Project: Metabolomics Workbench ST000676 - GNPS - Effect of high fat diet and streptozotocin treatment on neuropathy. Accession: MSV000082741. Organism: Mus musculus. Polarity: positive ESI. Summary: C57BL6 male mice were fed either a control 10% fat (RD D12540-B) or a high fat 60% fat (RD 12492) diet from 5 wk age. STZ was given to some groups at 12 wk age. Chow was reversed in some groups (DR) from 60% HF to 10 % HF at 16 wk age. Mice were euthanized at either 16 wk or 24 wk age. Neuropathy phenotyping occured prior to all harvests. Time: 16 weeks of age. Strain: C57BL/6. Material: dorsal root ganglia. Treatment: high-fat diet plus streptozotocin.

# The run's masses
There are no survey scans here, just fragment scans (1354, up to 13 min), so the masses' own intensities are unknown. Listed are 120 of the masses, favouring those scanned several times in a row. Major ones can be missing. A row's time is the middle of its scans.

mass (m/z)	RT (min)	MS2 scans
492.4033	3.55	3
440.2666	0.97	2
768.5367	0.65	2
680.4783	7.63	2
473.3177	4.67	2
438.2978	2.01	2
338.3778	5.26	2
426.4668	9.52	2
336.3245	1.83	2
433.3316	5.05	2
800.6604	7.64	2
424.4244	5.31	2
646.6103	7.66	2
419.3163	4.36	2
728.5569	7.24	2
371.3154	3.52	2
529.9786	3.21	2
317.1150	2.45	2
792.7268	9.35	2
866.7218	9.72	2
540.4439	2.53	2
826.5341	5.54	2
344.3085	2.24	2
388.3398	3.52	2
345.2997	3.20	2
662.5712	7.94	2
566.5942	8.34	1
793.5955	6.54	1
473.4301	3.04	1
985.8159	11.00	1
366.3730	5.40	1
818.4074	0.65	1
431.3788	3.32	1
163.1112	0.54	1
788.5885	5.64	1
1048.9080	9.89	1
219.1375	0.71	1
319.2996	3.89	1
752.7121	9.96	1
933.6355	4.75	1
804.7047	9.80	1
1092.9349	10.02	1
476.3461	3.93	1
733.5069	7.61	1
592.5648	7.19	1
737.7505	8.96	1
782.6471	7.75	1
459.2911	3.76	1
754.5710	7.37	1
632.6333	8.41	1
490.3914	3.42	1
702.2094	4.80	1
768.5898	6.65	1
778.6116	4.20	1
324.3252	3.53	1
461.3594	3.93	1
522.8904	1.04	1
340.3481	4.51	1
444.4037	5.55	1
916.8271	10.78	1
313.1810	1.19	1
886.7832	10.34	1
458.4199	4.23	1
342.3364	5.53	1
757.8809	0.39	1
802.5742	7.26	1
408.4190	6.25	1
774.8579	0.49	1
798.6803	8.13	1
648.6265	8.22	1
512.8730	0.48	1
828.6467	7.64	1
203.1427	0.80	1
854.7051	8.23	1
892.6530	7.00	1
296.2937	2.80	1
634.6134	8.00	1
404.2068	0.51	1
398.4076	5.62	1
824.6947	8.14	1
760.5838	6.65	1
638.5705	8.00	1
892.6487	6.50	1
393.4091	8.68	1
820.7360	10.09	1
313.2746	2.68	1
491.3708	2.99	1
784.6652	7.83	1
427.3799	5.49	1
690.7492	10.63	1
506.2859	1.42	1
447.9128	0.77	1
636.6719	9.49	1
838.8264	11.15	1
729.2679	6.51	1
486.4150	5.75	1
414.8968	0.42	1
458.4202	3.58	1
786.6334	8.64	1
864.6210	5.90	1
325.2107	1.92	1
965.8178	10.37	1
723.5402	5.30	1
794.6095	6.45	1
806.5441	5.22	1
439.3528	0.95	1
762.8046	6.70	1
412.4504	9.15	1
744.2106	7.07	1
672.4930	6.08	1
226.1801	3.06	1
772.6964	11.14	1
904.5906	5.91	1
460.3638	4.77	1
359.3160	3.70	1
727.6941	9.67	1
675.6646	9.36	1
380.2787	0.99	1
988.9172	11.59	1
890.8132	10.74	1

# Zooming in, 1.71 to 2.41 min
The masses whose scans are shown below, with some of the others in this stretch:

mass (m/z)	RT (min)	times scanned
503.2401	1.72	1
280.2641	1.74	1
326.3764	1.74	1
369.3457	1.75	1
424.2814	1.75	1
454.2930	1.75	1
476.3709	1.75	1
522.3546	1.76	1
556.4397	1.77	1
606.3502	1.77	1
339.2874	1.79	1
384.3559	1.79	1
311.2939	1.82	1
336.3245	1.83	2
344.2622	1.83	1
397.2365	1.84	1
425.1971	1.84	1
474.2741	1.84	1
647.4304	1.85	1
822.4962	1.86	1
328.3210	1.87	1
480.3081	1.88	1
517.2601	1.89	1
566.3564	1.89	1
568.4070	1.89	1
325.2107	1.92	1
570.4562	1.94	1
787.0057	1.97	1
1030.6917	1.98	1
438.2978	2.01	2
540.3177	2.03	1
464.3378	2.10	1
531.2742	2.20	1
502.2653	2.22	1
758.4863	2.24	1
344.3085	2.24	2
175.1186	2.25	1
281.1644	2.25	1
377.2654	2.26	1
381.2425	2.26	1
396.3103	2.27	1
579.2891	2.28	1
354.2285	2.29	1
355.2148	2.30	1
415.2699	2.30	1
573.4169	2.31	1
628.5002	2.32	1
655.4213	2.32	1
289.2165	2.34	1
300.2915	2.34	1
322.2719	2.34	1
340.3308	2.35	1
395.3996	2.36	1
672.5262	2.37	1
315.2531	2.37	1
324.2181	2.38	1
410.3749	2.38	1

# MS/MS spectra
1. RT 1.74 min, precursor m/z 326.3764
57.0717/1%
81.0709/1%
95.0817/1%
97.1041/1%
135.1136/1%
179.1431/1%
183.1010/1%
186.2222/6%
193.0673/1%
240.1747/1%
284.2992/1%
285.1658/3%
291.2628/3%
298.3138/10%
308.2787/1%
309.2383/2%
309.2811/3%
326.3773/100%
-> Best ion formula, uncertain: C22H48N+.

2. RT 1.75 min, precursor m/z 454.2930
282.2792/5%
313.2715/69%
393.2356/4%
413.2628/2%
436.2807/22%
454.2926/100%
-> Lipid: LPE 16:0 (C21H44NO7P, [M+H]+). Branching and the place of the chain on the backbone are not determined.
Peak assignments: 454.2926 precursor; 436.2807 C21H43NO6P+ (loss of H2O); 282.2792 C18H36NO+

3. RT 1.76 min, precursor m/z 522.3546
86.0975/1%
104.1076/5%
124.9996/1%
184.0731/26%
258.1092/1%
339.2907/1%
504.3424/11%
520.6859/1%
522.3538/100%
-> Lipid: LPC 18:1 (C26H52NO7P, [M+H]+). The chain is known only by its carbons and double bonds.
Peak assignments: 522.3538 precursor; 504.3424 C26H51NO6P+ (loss of H2O); 339.2907 C21H39O3+; 184.0731 C5H15NO4P+; 124.9996 C2H6O4P+; 104.1076 C5H14NO+

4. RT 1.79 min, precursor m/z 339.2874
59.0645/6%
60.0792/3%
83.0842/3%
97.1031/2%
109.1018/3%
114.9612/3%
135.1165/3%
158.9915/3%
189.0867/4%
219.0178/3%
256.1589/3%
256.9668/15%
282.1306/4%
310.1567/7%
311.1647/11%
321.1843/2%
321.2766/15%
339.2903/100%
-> Best ion formula, uncertain: C21H39O3+. A better scan would help confirm this.

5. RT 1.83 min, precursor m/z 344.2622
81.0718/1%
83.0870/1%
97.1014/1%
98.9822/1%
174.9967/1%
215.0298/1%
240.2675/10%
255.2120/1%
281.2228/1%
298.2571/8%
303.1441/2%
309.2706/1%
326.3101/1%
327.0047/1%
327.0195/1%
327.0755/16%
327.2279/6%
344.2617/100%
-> Likely formula C19H37NO2S ([M+H]+, ion C19H38NO2S+).

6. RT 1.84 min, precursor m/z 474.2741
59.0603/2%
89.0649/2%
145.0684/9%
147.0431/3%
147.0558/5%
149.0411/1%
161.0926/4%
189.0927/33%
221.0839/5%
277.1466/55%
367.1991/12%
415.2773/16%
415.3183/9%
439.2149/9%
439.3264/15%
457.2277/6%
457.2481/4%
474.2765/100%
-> Formula: undetermined. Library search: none.

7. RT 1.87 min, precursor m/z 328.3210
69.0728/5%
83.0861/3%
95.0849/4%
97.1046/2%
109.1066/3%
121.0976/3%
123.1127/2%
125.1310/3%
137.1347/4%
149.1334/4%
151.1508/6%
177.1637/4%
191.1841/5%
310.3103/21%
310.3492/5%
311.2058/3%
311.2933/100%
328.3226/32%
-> Best ion formula, uncertain: C20H42NO2+. Another ion of the same compound would help confirm this. (p = 0.85).
Peak assignments: 328.3226 precursor; 311.2933 C20H39O2+ (loss of NH3); 310.3103 C20H40NO+ (loss of H2O); 149.1334 C11H17+

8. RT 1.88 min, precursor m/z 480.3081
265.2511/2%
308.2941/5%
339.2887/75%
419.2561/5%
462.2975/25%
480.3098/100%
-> Level 3: LPE 18:1 | C23H46NO7P | [M+H]+.
Peak assignments: 480.3098 precursor; 462.2975 C23H45NO6P+ (loss of H2O); 419.2561 C21H40O6P+ (loss of C2H7NO); 339.2887 C21H39O3+; 308.2941 C20H38NO+

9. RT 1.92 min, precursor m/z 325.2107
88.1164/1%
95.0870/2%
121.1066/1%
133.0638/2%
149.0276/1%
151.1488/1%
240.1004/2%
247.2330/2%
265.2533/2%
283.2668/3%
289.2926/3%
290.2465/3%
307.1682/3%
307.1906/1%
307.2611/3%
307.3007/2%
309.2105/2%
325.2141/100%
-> Low-mass fragments fit 151.1488 C11H19+. Formula: undetermined. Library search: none.

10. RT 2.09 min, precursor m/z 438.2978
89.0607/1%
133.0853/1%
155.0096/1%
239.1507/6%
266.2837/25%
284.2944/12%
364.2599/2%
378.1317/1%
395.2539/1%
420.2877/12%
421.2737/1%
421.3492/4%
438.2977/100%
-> C21H44NO6P, [M+H]+: LPE O-16:1 or an isomer (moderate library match). The chain is known only by its carbons and double bonds. Compound class: ether lysophosphatidylethanolamine.
Peak assignments: 438.2977 precursor; 420.2877 C21H43NO5P+ (loss of H2O); 364.2599 C18H39NO4P+ (loss of C3H6O2); 284.2944 C18H38NO+; 266.2837 C18H36N+; 155.0096 C3H8O5P+

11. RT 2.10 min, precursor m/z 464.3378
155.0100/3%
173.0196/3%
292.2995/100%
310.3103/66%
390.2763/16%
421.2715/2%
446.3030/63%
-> Formula candidates: C27H46NO5+ 0.29. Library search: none.

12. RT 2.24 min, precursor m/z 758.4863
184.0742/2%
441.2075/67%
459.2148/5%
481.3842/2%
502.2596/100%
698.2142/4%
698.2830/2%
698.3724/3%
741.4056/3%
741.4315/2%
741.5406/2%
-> Formula candidates: C49H64N3O4+ 0.12. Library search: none.

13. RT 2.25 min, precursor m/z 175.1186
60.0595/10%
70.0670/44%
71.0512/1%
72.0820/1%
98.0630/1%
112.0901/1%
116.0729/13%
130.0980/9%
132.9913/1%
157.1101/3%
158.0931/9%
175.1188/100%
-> The ion is C6H15N4O2+. A better scan would help confirm this.

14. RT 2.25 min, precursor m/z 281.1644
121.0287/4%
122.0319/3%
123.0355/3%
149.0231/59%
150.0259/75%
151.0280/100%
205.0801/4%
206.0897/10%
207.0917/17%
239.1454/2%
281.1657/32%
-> Best ion formula, uncertain: C16H23O4+. What was isolated is the M+2 isotope of that ion.

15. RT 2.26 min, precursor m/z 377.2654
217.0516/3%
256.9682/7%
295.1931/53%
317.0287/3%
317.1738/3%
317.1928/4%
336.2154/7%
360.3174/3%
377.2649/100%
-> The ion is C21H38NaO4+. Another ion of the same compound would help confirm this.

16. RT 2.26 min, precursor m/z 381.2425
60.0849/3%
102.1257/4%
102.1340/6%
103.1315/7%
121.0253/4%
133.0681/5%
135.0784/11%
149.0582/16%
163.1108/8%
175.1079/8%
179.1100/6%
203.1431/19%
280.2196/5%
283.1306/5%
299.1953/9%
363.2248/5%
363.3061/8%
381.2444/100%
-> Best ion formula, uncertain: C25H33O3+.

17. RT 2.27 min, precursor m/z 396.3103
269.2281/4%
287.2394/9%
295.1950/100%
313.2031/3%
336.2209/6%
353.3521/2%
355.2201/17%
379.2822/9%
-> The ion is C23H42NO4+. Much of the strong signal is not assigned to this ion.

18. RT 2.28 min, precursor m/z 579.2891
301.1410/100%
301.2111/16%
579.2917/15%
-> The ion is C32H44NaO8+. A better scan would help confirm this. (p = 0.91).
Peak assignments: 579.2917 precursor; 301.1410 C16H22NaO4+

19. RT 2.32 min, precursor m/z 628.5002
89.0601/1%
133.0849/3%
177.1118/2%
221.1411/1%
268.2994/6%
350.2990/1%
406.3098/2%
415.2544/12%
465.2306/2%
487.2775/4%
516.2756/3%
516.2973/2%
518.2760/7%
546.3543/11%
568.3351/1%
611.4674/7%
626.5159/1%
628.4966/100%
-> The ion is C32H70NO10+.

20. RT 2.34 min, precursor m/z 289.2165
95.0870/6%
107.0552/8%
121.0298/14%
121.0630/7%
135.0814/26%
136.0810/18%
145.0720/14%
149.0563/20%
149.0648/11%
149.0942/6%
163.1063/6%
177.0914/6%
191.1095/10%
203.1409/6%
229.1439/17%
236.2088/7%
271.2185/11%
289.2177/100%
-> Best ion formula, uncertain: C19H29O2+.

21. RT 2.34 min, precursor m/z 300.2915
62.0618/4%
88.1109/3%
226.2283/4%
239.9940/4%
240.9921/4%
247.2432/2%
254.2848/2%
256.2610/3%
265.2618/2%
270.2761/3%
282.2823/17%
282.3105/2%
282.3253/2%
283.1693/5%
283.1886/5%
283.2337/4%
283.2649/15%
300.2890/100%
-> The ion is C18H38NO2+. A better scan would help confirm this.

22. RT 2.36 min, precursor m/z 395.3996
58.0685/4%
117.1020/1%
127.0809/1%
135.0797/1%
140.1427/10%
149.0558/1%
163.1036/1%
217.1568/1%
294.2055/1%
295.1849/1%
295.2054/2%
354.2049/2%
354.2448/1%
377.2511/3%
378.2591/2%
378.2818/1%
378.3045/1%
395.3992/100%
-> Best ion formula, uncertain: C25H51N2O+. A better scan would help confirm this.

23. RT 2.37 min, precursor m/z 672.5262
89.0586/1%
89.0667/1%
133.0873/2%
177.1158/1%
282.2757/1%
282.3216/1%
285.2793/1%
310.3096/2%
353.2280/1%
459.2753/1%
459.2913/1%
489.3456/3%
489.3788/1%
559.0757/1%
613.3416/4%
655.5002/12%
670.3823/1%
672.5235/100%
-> Likely formula C34H70O11 ([M+NH4]+, ion C34H74NO11+). (p = 0.74). Class: Organooxygen compounds. A better scan would help confirm this.
Structure candidates for C34H70O11 [M+NH4]+, most likely first: CCCCCCCCCCCCCCOCCOCCOCCOCCOCCOCCOCCOCCOCCOCCO 0.33; other 0.67
Peak assignments: 672.5235 precursor; 655.5002 C34H71O11+ (loss of NH3); 310.3096 C20H40NO+; 285.2793 C18H37O2+

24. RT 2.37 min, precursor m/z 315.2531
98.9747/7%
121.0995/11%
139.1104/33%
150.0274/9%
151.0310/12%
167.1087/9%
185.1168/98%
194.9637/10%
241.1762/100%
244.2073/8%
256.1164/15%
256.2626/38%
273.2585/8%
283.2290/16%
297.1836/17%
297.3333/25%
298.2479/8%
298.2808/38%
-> Losses from the precursor: CH4O to 283.2290. Formula: undetermined. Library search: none.

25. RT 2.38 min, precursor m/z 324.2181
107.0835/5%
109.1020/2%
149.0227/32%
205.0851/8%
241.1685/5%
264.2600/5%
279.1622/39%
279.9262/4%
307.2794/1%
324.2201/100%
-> The ion is C18H30NO4+. A better scan would help confirm this.

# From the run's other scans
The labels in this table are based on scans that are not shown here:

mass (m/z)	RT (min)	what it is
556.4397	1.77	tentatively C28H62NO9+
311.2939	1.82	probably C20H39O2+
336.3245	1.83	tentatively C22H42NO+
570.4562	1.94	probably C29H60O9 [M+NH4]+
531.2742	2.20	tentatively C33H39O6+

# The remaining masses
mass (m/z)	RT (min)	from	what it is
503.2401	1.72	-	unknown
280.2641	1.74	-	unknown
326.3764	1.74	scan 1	tentatively C22H48N+
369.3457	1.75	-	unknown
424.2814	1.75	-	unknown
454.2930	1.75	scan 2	LPE 16:0, C21H44NO7P [M+H]+
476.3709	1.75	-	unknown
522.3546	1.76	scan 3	LPC 18:1, C26H52NO7P [M+H]+
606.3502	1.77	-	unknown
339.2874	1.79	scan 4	tentatively C21H39O3+
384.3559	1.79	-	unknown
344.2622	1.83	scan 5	probably C19H37NO2S [M+H]+
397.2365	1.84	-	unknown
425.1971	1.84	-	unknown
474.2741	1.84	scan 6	unknown
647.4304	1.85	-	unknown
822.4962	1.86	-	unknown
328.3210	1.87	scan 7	tentatively C20H42NO2+
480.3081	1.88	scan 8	LPE 18:1, C23H46NO7P [M+H]+
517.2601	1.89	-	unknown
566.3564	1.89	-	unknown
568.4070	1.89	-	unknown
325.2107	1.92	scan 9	unknown
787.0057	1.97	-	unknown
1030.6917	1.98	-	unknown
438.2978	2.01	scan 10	tentatively LPE O-16:1 or an isomer, C21H44NO6P [M+H]+
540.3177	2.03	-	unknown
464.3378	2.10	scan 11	unknown
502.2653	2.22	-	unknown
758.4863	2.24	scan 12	unknown
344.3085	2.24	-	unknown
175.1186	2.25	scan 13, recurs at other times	probably C6H15N4O2+ (perhaps background, or a peak's tail)
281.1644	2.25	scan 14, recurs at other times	perhaps an isotope peak of C16H23O4+ (perhaps background, or a peak's tail)
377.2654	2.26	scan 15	probably C21H38NaO4+
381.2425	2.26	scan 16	tentatively C25H33O3+
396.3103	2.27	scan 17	probably C23H42NO4+ (the spectrum may be mixed)
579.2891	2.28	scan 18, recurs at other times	probably C32H44NaO8+ (perhaps background, or a peak's tail)
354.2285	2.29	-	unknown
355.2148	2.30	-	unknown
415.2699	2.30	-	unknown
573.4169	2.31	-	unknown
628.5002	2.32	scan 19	probably C32H70NO10+
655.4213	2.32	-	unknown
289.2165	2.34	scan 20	tentatively C19H29O2+
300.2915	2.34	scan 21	probably C18H38NO2+
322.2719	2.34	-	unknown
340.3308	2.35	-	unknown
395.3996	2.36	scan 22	tentatively C25H51N2O+
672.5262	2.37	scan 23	probably C34H70O11 [M+NH4]+
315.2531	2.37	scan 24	unknown
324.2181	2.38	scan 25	probably C18H30NO4+
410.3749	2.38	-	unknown